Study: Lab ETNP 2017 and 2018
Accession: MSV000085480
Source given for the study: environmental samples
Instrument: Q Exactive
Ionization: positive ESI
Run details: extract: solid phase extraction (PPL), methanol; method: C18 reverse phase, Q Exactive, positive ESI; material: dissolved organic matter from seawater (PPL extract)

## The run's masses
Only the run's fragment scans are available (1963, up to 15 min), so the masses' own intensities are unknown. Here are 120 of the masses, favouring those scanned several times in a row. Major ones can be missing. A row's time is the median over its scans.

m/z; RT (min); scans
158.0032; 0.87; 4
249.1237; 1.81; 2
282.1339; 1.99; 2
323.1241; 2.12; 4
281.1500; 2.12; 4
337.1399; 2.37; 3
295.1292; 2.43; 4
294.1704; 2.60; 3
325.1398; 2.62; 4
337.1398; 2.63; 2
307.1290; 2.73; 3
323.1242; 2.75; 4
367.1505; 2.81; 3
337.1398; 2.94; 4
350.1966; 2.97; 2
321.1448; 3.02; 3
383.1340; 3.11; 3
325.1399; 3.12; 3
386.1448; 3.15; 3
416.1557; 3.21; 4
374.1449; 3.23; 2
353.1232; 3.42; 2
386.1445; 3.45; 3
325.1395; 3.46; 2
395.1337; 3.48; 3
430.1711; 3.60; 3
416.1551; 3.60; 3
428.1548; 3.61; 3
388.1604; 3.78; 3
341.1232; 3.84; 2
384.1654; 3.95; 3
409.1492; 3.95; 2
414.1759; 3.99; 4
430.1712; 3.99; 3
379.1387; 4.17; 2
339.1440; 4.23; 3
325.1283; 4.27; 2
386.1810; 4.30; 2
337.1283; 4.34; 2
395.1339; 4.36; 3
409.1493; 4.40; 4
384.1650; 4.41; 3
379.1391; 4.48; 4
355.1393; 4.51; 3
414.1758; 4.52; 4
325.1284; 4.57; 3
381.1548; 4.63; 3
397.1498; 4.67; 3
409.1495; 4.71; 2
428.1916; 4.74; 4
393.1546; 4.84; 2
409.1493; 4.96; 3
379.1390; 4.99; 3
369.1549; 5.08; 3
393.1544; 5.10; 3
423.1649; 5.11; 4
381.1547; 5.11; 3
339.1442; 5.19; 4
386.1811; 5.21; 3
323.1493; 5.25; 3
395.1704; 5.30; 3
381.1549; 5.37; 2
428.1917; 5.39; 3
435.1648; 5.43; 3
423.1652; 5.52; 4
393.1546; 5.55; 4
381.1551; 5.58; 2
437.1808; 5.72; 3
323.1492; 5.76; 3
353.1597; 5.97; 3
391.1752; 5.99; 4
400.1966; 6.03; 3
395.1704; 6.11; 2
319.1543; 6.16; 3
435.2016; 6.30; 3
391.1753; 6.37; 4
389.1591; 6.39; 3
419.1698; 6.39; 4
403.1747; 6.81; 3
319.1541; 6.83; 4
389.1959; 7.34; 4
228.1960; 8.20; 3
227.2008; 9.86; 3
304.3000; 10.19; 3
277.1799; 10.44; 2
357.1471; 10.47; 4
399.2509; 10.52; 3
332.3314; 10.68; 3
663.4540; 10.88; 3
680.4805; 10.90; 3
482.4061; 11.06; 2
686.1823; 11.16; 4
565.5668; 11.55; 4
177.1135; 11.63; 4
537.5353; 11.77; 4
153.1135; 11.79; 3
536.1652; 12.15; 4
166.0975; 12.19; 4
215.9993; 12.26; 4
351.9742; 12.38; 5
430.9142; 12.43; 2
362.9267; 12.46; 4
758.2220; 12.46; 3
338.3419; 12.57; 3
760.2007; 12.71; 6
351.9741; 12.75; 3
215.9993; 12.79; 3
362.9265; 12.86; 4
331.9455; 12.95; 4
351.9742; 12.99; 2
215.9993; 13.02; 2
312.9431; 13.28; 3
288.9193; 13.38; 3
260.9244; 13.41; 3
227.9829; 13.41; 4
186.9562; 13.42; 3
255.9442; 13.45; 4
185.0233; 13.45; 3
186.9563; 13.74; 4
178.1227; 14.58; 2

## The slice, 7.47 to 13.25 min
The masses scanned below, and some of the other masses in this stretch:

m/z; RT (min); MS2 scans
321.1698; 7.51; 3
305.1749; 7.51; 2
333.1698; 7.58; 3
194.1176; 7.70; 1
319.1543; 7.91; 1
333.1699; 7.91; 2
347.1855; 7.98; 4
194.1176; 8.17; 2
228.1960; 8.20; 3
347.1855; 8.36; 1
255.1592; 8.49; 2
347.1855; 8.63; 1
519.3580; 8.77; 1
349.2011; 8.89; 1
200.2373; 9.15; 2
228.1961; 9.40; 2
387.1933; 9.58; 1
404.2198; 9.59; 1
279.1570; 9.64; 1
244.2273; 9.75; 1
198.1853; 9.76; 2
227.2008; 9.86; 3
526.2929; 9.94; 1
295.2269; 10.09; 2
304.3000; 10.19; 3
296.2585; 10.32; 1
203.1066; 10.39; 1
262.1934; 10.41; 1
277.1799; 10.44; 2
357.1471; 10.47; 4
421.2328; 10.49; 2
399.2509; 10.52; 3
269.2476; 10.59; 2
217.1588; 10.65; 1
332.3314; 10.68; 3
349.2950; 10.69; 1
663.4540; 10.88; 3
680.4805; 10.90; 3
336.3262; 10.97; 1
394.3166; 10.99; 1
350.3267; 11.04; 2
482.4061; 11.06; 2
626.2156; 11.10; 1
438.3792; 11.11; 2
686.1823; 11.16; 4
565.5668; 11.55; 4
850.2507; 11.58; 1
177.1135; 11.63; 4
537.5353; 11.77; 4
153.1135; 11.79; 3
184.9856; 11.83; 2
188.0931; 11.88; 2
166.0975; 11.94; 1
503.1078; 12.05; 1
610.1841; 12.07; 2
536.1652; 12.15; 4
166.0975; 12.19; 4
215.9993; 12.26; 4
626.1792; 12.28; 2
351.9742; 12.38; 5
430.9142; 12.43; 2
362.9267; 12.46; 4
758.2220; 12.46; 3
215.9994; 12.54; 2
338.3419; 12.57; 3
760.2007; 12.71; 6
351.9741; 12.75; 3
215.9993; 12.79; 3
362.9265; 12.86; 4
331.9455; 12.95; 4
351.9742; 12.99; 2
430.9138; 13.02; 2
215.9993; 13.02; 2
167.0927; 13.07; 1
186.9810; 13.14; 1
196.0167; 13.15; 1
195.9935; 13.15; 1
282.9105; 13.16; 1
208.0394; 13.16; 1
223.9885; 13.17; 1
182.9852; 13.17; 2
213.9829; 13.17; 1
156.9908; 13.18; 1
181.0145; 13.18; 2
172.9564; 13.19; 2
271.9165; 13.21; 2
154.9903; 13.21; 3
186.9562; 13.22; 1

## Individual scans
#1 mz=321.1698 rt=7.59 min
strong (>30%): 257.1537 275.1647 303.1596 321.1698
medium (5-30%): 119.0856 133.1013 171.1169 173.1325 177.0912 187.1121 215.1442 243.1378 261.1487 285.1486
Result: Ion C18H25O5+, likely [M+H]+ of C18H24O5; structure open.
Fragment ions:
  m/z 321.1698 precursor
  m/z 303.1596 C18H23O4+ loss of H2O
  m/z 285.1486 C18H21O3+ loss of 2 H2O
  m/z 275.1647 C17H23O3+ loss of CH2O2
  m/z 261.1487 C16H21O3+ loss of C2H4O2
  m/z 257.1537 C17H21O2+ loss of CH2O2 + H2O
  m/z 243.1378 C16H19O2+ loss of C2H6O3
  m/z 215.1442 C15H19O+ loss of C3H6O4
  m/z 187.1121 C13H15O+ loss of C5H10O4
  m/z 177.0912 C11H13O2+ loss of C7H12O3
  m/z 173.1325 C13H17+ loss of C5H8O5
  m/z 171.1169 C13H15+ loss of C5H10O5
  m/z 133.1013 C10H13+ loss of C8H12O5
  m/z 119.0856 C9H11+

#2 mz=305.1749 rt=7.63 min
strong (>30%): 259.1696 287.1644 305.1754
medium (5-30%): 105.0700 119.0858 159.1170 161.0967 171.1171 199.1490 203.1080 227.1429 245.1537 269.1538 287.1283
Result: Ion formula C18H25O4+; adduct and structure open.
Fragment ions:
  m/z 305.1754 precursor
  m/z 287.1644 C18H23O3+ loss of H2O
  m/z 269.1538 C18H21O2+ loss of 2 H2O
  m/z 259.1696 C17H23O2+ loss of CH2O2
  m/z 245.1537 C16H21O2+ loss of C2H4O2
  m/z 227.1429 C16H19O+ loss of C2H6O3
  m/z 199.1490 C15H19+ loss of C3H6O4
  m/z 171.1171 C13H15+ loss of C5H10O4
  m/z 161.0967 C11H13O+ loss of C7H12O3
  m/z 159.1170 C12H15+ loss of C6H10O4
  m/z 119.0858 C9H11+ loss of C9H14O4
  m/z 105.0700 C8H9+

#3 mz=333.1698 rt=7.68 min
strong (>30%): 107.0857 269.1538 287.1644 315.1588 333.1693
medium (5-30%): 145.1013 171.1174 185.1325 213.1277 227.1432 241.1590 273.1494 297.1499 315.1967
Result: Ion formula C19H25O5+; adduct and structure open.
Fragment ions:
  m/z 333.1693 precursor
  m/z 315.1588 C19H23O4+ loss of H2O
  m/z 287.1644 C18H23O3+ loss of CH2O2
  m/z 273.1494 C17H21O3+ loss of C2H4O2
  m/z 269.1538 C18H21O2+ loss of CH2O2 + H2O
  m/z 241.1590 C17H21O+ loss of C2H4O4
  m/z 227.1432 C16H19O+ loss of C3H6O4
  m/z 213.1277 C15H17O+ loss of C4H8O4
  m/z 185.1325 C14H17+ loss of C5H8O5
  m/z 171.1174 C13H15+ loss of C6H10O5
  m/z 145.1013 C11H13+ loss of C8H12O5
  m/z 107.0857 C8H11+

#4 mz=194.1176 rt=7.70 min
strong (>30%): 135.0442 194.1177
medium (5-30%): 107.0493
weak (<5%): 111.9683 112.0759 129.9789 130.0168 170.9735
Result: Ion formula C11H16NO2+; adduct and structure open.
Fragment ions:
  m/z 194.1177 precursor
  m/z 135.0442 C8H7O2+ loss of C3H9N
  m/z 112.0759 C6H10NO+ loss of C5H6O
  m/z 107.0493 C7H7O+ loss of C4H9NO

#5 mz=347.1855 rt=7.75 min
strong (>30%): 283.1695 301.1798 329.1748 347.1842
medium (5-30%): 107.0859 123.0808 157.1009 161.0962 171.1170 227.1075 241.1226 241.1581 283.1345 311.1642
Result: Ion formula C20H27O5+; adduct and structure open.
Fragment ions:
  m/z 347.1842 precursor
  m/z 329.1748 C20H25O4+ loss of H2O
  m/z 311.1642 C20H23O3+ loss of 2 H2O
  m/z 301.1798 C19H25O3+ loss of CH2O2
  m/z 283.1695 C19H23O2+ loss of CH2O2 + H2O
  m/z 241.1581 C17H21O+ loss of C3H6O4
  m/z 241.1226 C16H17O2+ loss of C4H10O3
  m/z 227.1075 C15H15O2+ loss of C5H12O3
  m/z 171.1170 C13H15+ loss of C7H12O5
  m/z 161.0962 C11H13O+ loss of C9H14O4
  m/z 157.1009 C12H13+ loss of C8H14O5
  m/z 123.0808 C8H11O+
  m/z 107.0859 C8H11+

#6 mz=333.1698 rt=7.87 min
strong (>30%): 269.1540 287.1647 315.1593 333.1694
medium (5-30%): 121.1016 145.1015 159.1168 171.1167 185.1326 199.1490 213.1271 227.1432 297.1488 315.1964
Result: Ion formula C19H25O5+; adduct and structure open.
Fragment ions:
  m/z 333.1694 precursor
  m/z 315.1593 C19H23O4+ loss of H2O
  m/z 297.1488 C19H21O3+ loss of 2 H2O
  m/z 287.1647 C18H23O3+ loss of CH2O2
  m/z 269.1540 C18H21O2+ loss of CH2O2 + H2O
  m/z 227.1432 C16H19O+ loss of C3H6O4
  m/z 213.1271 C15H17O+ loss of C4H8O4
  m/z 199.1490 C15H19+ loss of C4H6O5
  m/z 185.1326 C14H17+ loss of C5H8O5
  m/z 171.1167 C13H15+ loss of C6H10O5
  m/z 159.1168 C12H15+ loss of C7H10O5
  m/z 145.1015 C11H13+ loss of C8H12O5
  m/z 121.1016 C9H13+

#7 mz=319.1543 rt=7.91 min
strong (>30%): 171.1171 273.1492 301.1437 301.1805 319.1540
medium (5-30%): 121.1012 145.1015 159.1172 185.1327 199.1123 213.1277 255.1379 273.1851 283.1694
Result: Ion formula C18H23O5+; adduct and structure open.
Fragment ions:
  m/z 319.1540 precursor
  m/z 301.1437 C18H21O4+ loss of H2O
  m/z 273.1492 C17H21O3+ loss of CH2O2
  m/z 255.1379 C17H19O2+ loss of CH2O2 + H2O
  m/z 213.1277 C15H17O+ loss of C3H6O4
  m/z 199.1123 C14H15O+ loss of C4H8O4
  m/z 185.1327 C14H17+ loss of C4H6O5
  m/z 171.1171 C13H15+ loss of C5H8O5
  m/z 159.1172 C12H15+ loss of C6H8O5
  m/z 145.1015 C11H13+ loss of C7H10O5
  m/z 121.1012 C9H13+ loss of C9H10O5

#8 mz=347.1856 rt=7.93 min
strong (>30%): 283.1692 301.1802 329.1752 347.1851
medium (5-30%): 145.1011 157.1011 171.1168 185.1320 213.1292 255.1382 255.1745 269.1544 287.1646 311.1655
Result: Ion formula C20H27O5+; adduct and structure open.
Fragment ions:
  m/z 347.1851 precursor
  m/z 329.1752 C20H25O4+ loss of H2O
  m/z 311.1655 C20H23O3+ loss of 2 H2O
  m/z 301.1802 C19H25O3+ loss of CH2O2
  m/z 287.1646 C18H23O3+ loss of C2H4O2
  m/z 283.1692 C19H23O2+ loss of CH2O2 + H2O
  m/z 269.1544 C18H21O2+ loss of C2H6O3
  m/z 255.1745 C18H23O+ loss of C2H4O4
  m/z 255.1382 C17H19O2+ loss of C3H8O3
  m/z 185.1320 C14H17+ loss of C6H10O5
  m/z 171.1168 C13H15+ loss of C7H12O5
  m/z 157.1011 C12H13+ loss of C8H14O5
  m/z 145.1011 C11H13+

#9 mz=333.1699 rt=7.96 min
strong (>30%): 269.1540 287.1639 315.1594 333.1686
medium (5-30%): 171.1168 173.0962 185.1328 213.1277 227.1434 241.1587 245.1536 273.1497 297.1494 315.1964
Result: Ion formula C19H25O5+; adduct and structure open.
Fragment ions:
  m/z 333.1686 precursor
  m/z 315.1594 C19H23O4+ loss of H2O
  m/z 297.1494 C19H21O3+ loss of 2 H2O
  m/z 287.1639 C18H23O3+ loss of CH2O2
  m/z 273.1497 C17H21O3+ loss of C2H4O2
  m/z 269.1540 C18H21O2+ loss of CH2O2 + H2O
  m/z 245.1536 C16H21O2+ loss of C3H4O3
  m/z 241.1587 C17H21O+ loss of C2H4O4
  m/z 227.1434 C16H19O+ loss of C3H6O4
  m/z 213.1277 C15H17O+ loss of C4H8O4
  m/z 185.1328 C14H17+ loss of C5H8O5
  m/z 173.0962 C12H13O+ loss of C7H12O4
  m/z 171.1168 C13H15+ loss of C6H10O5

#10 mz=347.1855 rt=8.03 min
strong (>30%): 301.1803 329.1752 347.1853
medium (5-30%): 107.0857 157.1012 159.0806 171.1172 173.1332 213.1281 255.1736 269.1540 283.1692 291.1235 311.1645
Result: Ion formula C20H27O5+; adduct and structure open.
Fragment ions:
  m/z 347.1853 precursor
  m/z 329.1752 C20H25O4+ loss of H2O
  m/z 311.1645 C20H23O3+ loss of 2 H2O
  m/z 301.1803 C19H25O3+ loss of CH2O2
  m/z 291.1235 C16H19O5+ loss of C4H8
  m/z 283.1692 C19H23O2+ loss of CH2O2 + H2O
  m/z 269.1540 C18H21O2+ loss of C2H6O3
  m/z 213.1281 C15H17O+ loss of C5H10O4
  m/z 173.1332 C13H17+ loss of C7H10O5
  m/z 171.1172 C13H15+ loss of C7H12O5
  m/z 159.0806 C11H11O+ loss of C9H16O4
  m/z 157.1012 C12H13+ loss of C8H14O5
  m/z 107.0857 C8H11+

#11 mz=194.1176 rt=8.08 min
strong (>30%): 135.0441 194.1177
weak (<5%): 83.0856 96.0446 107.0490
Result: Ion formula C11H16NO2+; adduct and structure open.
Fragment ions:
  m/z 194.1177 precursor
  m/z 135.0441 C8H7O2+ loss of C3H9N
  m/z 107.0490 C7H7O+ loss of C4H9NO
  m/z 83.0856 C6H11+ loss of C5H5NO2

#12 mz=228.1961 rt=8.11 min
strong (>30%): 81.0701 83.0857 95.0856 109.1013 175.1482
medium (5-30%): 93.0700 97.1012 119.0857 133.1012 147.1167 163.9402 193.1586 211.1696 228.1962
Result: Ion formula C13H26NO2+; adduct and structure open. Likely class: Fatty Acyls.
Fragment ions:
  m/z 228.1962 precursor
  m/z 211.1696 C13H23O2+ loss of NH3
  m/z 193.1586 C13H21O+ loss of H2O + NH3
  m/z 175.1482 C13H19+ loss of 2 H2O + NH3
  m/z 147.1167 C11H15+
  m/z 133.1012 C10H13+
  m/z 119.0857 C9H11+
  m/z 109.1013 C8H13+ loss of C5H13NO2
  m/z 97.1012 C7H13+ loss of C6H13NO2
  m/z 95.0856 C7H11+ loss of C6H15NO2
  m/z 93.0700 C7H9+
  m/z 83.0857 C6H11+ loss of C7H15NO2
  m/z 81.0701 C6H9+ loss of C7H17NO2

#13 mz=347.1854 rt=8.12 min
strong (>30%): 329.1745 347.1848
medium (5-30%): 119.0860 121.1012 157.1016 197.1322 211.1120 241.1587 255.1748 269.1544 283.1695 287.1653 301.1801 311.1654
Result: Ion formula C20H27O5+; adduct and structure open.
Fragment ions:
  m/z 347.1848 precursor
  m/z 329.1745 C20H25O4+ loss of H2O
  m/z 311.1654 C20H23O3+ loss of 2 H2O
  m/z 301.1801 C19H25O3+ loss of CH2O2
  m/z 287.1653 C18H23O3+ loss of C2H4O2
  m/z 283.1695 C19H23O2+ loss of CH2O2 + H2O
  m/z 269.1544 C18H21O2+ loss of C2H6O3
  m/z 255.1748 C18H23O+ loss of C2H4O4
  m/z 241.1587 C17H21O+ loss of C3H6O4
  m/z 211.1120 C15H15O+ loss of C5H12O4
  m/z 197.1322 C15H17+ loss of C5H10O5
  m/z 157.1016 C12H13+ loss of C8H14O5
  m/z 121.1012 C9H13+
  m/z 119.0860 C9H11+

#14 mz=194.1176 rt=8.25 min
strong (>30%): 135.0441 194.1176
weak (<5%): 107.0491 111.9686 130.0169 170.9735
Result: Ion formula C11H16NO2+; adduct and structure open.
Fragment ions:
  m/z 194.1176 precursor
  m/z 135.0441 C8H7O2+ loss of C3H9N
  m/z 107.0491 C7H7O+ loss of C4H9NO

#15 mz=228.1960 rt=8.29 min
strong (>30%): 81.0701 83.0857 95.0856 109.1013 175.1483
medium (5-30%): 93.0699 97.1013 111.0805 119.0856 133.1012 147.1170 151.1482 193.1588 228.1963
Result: Ion formula C13H26NO2+; adduct and structure open. Likely class: Fatty Acyls.
Fragment ions:
  m/z 228.1963 precursor
  m/z 193.1588 C13H21O+ loss of H2O + NH3
  m/z 175.1483 C13H19+ loss of 2 H2O + NH3
  m/z 151.1482 C11H19+ loss of C2H7NO2
  m/z 147.1170 C11H15+
  m/z 133.1012 C10H13+
  m/z 119.0856 C9H11+
  m/z 111.0805 C7H11O+ loss of C6H15NO
  m/z 109.1013 C8H13+ loss of C5H13NO2
  m/z 97.1013 C7H13+ loss of C6H13NO2
  m/z 95.0856 C7H11+ loss of C6H15NO2
  m/z 93.0699 C7H9+
  m/z 83.0857 C6H11+ loss of C7H15NO2
  m/z 81.0701 C6H9+ loss of C7H17NO2

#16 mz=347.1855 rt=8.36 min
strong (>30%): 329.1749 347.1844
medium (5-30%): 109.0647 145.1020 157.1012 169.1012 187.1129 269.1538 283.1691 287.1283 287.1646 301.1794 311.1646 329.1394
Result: Ion formula C20H27O5+; adduct and structure open.
Fragment ions:
  m/z 347.1844 precursor
  m/z 329.1749 C20H25O4+ loss of H2O
  m/z 311.1646 C20H23O3+ loss of 2 H2O
  m/z 301.1794 C19H25O3+ loss of CH2O2
  m/z 287.1646 C18H23O3+ loss of C2H4O2
  m/z 287.1283 C17H19O4+ loss of C3H8O
  m/z 283.1691 C19H23O2+ loss of CH2O2 + H2O
  m/z 269.1538 C18H21O2+ loss of C2H6O3
  m/z 187.1129 C13H15O+ loss of C7H12O4
  m/z 169.1012 C13H13+ loss of C7H14O5
  m/z 157.1012 C12H13+ loss of C8H14O5
  m/z 145.1020 C11H13+
  m/z 109.0647 C7H9O+

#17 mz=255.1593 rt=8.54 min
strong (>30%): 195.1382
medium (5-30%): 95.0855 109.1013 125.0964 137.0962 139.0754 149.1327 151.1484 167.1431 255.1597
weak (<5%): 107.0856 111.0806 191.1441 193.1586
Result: Ion formula C14H23O4+; adduct and structure open.
Fragment ions:
  m/z 255.1597 precursor
  m/z 195.1382 C12H19O2+ loss of C2H4O2
  m/z 193.1586 C13H21O+ loss of CH2O3
  m/z 191.1441 C13H19O+ loss of CH2O2 + H2O
  m/z 167.1431 C11H19O+ loss of C3H4O3
  m/z 151.1484 C11H19+ loss of C3H4O4
  m/z 149.1327 C11H17+ loss of C3H6O4
  m/z 139.0754 C8H11O2+ loss of C6H12O2
  m/z 137.0962 C9H13O+ loss of C5H10O3
  m/z 125.0964 C8H13O+ loss of C6H10O3
  m/z 109.1013 C8H13+ loss of C6H10O4
  m/z 107.0856 C8H11+ loss of C6H12O4
  m/z 95.0855 C7H11+ loss of C7H12O4

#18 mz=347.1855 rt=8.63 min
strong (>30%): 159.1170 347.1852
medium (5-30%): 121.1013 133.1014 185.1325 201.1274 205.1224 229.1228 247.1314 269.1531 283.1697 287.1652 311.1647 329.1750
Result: Ion formula C20H27O5+; adduct and structure open.
Fragment ions:
  m/z 347.1852 precursor
  m/z 329.1750 C20H25O4+ loss of H2O
  m/z 311.1647 C20H23O3+ loss of 2 H2O
  m/z 287.1652 C18H23O3+ loss of C2H4O2
  m/z 283.1697 C19H23O2+ loss of CH2O2 + H2O
  m/z 269.1531 C18H21O2+ loss of C2H6O3
  m/z 229.1228 C15H17O2+ loss of C5H10O3
  m/z 205.1224 C13H17O2+ loss of C7H10O3
  m/z 201.1274 C14H17O+ loss of C6H10O4
  m/z 185.1325 C14H17+ loss of C6H10O5
  m/z 159.1170 C12H15+ loss of C8H12O5
  m/z 133.1014 C10H13+
  m/z 121.1013 C9H13+

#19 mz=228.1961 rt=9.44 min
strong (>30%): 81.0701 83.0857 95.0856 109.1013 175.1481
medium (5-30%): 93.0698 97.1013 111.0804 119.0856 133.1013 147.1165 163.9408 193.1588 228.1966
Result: Ion formula C13H26NO2+; adduct and structure open. Likely class: Fatty Acyls.
Fragment ions:
  m/z 228.1966 precursor
  m/z 193.1588 C13H21O+ loss of H2O + NH3
  m/z 175.1481 C13H19+ loss of 2 H2O + NH3
  m/z 147.1165 C11H15+
  m/z 133.1013 C10H13+
  m/z 119.0856 C9H11+
  m/z 111.0804 C7H11O+ loss of C6H15NO
  m/z 109.1013 C8H13+ loss of C5H13NO2
  m/z 97.1013 C7H13+ loss of C6H13NO2
  m/z 95.0856 C7H11+ loss of C6H15NO2
  m/z 93.0698 C7H9+
  m/z 83.0857 C6H11+ loss of C7H15NO2
  m/z 81.0701 C6H9+ loss of C7H17NO2

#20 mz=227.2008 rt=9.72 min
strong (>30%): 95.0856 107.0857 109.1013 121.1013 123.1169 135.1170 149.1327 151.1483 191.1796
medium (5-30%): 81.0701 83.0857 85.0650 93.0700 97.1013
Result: Ion formula C14H27O2+; adduct and structure open.
Fragment ions:
  m/z 191.1796 C14H23+ loss of 2 H2O
  m/z 151.1483 C11H19+ loss of C3H8O2
  m/z 149.1327 C11H17+
  m/z 123.1169 C9H15+ loss of C5H12O2
  m/z 121.1013 C9H13+
  m/z 109.1013 C8H13+ loss of C6H14O2
  m/z 107.0857 C8H11+
  m/z 97.1013 C7H13+ loss of C7H14O2
  m/z 95.0856 C7H11+ loss of C7H16O2
  m/z 93.0700 C7H9+
  m/z 85.0650 C5H9O+ loss of C9H18O
  m/z 83.0857 C6H11+ loss of C8H16O2
  m/z 81.0701 C6H9+ loss of C8H18O2

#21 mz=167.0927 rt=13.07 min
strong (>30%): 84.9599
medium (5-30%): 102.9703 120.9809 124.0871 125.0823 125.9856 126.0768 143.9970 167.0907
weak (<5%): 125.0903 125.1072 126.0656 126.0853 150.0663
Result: Ion formula C7H11N4O+; adduct and structure open. A better scan would help confirm this. Some main peaks are unassigned, so the spectrum may be mixed.

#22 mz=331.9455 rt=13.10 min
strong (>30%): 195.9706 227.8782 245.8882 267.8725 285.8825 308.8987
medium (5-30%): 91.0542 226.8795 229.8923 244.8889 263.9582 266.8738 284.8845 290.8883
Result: Reads as inorganic or metal-containing ion.

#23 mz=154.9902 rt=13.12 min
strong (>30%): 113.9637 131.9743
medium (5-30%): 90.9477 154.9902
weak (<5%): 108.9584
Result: Reads as inorganic or metal-containing ion.

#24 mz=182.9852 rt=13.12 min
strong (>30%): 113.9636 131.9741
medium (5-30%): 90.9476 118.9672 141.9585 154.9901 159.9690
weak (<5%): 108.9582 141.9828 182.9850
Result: Reads as inorganic or metal-containing ion.

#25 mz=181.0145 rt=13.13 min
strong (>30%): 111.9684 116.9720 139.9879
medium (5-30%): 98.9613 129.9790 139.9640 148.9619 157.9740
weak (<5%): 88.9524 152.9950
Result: Reads as inorganic or metal-containing ion.

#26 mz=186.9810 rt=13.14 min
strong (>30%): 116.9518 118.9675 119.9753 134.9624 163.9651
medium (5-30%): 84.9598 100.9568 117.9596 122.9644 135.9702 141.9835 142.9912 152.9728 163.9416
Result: Reads as inorganic or metal-containing ion.

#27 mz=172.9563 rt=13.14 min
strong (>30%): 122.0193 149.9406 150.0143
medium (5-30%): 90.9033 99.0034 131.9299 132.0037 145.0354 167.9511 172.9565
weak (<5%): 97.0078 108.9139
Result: Reads as inorganic or metal-containing ion. A better scan would help confirm this.

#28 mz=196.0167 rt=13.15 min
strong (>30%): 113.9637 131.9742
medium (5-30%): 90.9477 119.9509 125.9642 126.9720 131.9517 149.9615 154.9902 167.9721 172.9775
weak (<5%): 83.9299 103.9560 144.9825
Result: Reads as inorganic or metal-containing ion.

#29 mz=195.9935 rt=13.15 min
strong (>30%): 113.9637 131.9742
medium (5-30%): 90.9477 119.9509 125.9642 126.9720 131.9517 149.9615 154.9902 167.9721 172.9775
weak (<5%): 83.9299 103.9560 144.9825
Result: Reads as inorganic or metal-containing ion.

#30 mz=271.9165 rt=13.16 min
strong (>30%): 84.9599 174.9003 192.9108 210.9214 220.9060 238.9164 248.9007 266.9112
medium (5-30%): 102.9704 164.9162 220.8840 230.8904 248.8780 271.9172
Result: Reads as inorganic or metal-containing ion.

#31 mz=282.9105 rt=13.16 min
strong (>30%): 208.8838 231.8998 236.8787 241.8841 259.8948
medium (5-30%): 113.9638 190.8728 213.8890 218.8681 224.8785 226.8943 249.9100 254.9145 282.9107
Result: Reads as inorganic or metal-containing ion.

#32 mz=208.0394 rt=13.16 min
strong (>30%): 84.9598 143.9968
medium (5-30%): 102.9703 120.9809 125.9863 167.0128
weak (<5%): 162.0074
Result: Likely calcium adduct ion: CaC7H10N3O2+.

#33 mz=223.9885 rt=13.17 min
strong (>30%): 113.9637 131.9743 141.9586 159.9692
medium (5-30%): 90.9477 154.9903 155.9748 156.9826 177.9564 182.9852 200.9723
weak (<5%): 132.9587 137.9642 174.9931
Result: Reads as inorganic or metal-containing ion.

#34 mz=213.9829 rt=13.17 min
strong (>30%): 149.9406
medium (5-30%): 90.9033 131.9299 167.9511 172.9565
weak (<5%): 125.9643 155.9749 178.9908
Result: Reads as inorganic or metal-containing ion.

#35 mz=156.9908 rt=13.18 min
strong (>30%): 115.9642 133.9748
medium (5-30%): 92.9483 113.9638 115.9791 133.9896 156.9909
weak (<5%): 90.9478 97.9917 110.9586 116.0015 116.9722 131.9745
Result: Reads as inorganic or metal-containing ion.

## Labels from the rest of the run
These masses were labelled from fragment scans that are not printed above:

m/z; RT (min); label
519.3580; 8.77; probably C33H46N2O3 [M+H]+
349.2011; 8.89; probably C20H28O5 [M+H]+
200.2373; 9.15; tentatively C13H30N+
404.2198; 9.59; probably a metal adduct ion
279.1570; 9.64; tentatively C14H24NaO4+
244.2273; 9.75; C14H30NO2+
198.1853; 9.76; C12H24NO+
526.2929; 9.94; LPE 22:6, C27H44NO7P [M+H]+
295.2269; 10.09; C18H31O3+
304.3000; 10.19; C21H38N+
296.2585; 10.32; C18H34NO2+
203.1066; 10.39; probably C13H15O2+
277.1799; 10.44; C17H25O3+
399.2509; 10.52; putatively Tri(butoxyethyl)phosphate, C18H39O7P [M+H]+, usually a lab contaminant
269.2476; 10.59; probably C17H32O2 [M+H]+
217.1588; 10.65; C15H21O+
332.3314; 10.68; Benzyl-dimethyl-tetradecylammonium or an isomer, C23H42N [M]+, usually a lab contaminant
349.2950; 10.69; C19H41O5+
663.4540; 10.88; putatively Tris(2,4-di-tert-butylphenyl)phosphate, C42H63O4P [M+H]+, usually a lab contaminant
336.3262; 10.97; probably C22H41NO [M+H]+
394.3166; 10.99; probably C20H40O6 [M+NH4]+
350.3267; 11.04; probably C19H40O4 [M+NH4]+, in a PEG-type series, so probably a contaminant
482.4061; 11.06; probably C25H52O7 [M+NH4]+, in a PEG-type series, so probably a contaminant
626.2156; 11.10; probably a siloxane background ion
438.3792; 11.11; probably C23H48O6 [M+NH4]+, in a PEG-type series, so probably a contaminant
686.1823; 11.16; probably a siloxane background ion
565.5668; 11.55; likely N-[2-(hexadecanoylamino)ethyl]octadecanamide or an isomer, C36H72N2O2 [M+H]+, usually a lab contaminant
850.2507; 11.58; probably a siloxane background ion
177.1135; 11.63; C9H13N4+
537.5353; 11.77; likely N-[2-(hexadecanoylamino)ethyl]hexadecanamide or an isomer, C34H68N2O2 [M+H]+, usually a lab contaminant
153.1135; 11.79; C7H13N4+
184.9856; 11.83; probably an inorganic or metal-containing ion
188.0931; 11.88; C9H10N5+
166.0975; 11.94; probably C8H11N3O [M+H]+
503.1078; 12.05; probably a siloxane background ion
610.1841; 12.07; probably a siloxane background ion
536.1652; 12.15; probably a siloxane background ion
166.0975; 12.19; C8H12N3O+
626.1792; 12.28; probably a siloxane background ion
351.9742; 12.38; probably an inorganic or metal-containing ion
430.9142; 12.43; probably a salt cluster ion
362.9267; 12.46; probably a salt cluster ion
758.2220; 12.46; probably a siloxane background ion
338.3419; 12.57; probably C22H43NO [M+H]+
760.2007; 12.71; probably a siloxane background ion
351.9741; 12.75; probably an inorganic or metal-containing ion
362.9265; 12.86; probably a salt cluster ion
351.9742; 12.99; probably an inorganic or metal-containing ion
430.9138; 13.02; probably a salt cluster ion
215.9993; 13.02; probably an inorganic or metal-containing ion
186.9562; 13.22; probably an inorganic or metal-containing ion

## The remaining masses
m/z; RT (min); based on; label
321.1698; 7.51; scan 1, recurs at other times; probably C18H24O5 [M+H]+ (perhaps background, or a peak's tail)
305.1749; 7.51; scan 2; C18H25O4+
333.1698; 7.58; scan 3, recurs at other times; C19H25O5+ (perhaps background, or a peak's tail)
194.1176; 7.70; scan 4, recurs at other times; C11H16NO2+ (perhaps background, or a peak's tail)
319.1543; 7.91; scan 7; C18H23O5+
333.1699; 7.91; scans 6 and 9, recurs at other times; C19H25O5+ (perhaps background, or a peak's tail)
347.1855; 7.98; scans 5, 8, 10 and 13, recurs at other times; C20H27O5+ (perhaps background, or a peak's tail)
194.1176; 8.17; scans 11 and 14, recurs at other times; C11H16NO2+ (perhaps background, or a peak's tail)
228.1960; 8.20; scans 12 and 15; C13H26NO2+
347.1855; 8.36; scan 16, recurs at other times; C20H27O5+ (perhaps background, or a peak's tail)
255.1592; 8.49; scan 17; C14H23O4+
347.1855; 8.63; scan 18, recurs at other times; C20H27O5+ (perhaps background, or a peak's tail)
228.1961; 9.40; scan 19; C13H26NO2+
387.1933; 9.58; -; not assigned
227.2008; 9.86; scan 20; C14H27O2+
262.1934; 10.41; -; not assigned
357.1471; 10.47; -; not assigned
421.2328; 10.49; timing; probably [M+Na]+ of the molecule that gives 399.2509 (putatively Tri(butoxyethyl)phosphate), usually a lab contaminant
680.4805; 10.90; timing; probably [M+NH4]+ of the molecule that gives 663.4540 (putatively Tris(2,4-di-tert-butylphenyl)phosphate), usually a lab contaminant
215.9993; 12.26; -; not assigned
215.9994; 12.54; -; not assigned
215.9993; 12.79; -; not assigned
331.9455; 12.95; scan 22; probably an inorganic or metal-containing ion
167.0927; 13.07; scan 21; probably C7H11N4O+ (the spectrum may be mixed)
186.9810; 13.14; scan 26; probably an inorganic or metal-containing ion
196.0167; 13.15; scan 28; probably an inorganic or metal-containing ion
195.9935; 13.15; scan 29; probably an inorganic or metal-containing ion
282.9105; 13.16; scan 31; probably an inorganic or metal-containing ion
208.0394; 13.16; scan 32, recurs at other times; probably a calcium adduct ion (perhaps background, or a peak's tail)
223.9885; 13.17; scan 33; probably an inorganic or metal-containing ion
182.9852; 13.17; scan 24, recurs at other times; probably an inorganic or metal-containing ion (perhaps background, or a peak's tail)
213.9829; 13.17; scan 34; probably an inorganic or metal-containing ion
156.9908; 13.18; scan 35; probably an inorganic or metal-containing ion
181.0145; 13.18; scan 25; probably an inorganic or metal-containing ion
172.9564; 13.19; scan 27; probably an inorganic or metal-containing ion
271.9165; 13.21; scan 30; probably an inorganic or metal-containing ion
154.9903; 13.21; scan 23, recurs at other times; probably an inorganic or metal-containing ion (perhaps background, or a peak's tail)

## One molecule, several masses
- At 10.52 min, 2 masses probably come from one molecule, putatively Tri(butoxyethyl)phosphate (C18H39O7P), usually a lab contaminant: 399.2509 [M+H]+ and 421.2328 [M+Na]+.
- At 10.88 min, 2 masses probably come from one molecule, putatively Tris(2,4-di-tert-butylphenyl)phosphate (C42H63O4P), usually a lab contaminant: 663.4540 [M+H]+ and 680.4805 [M+NH4]+.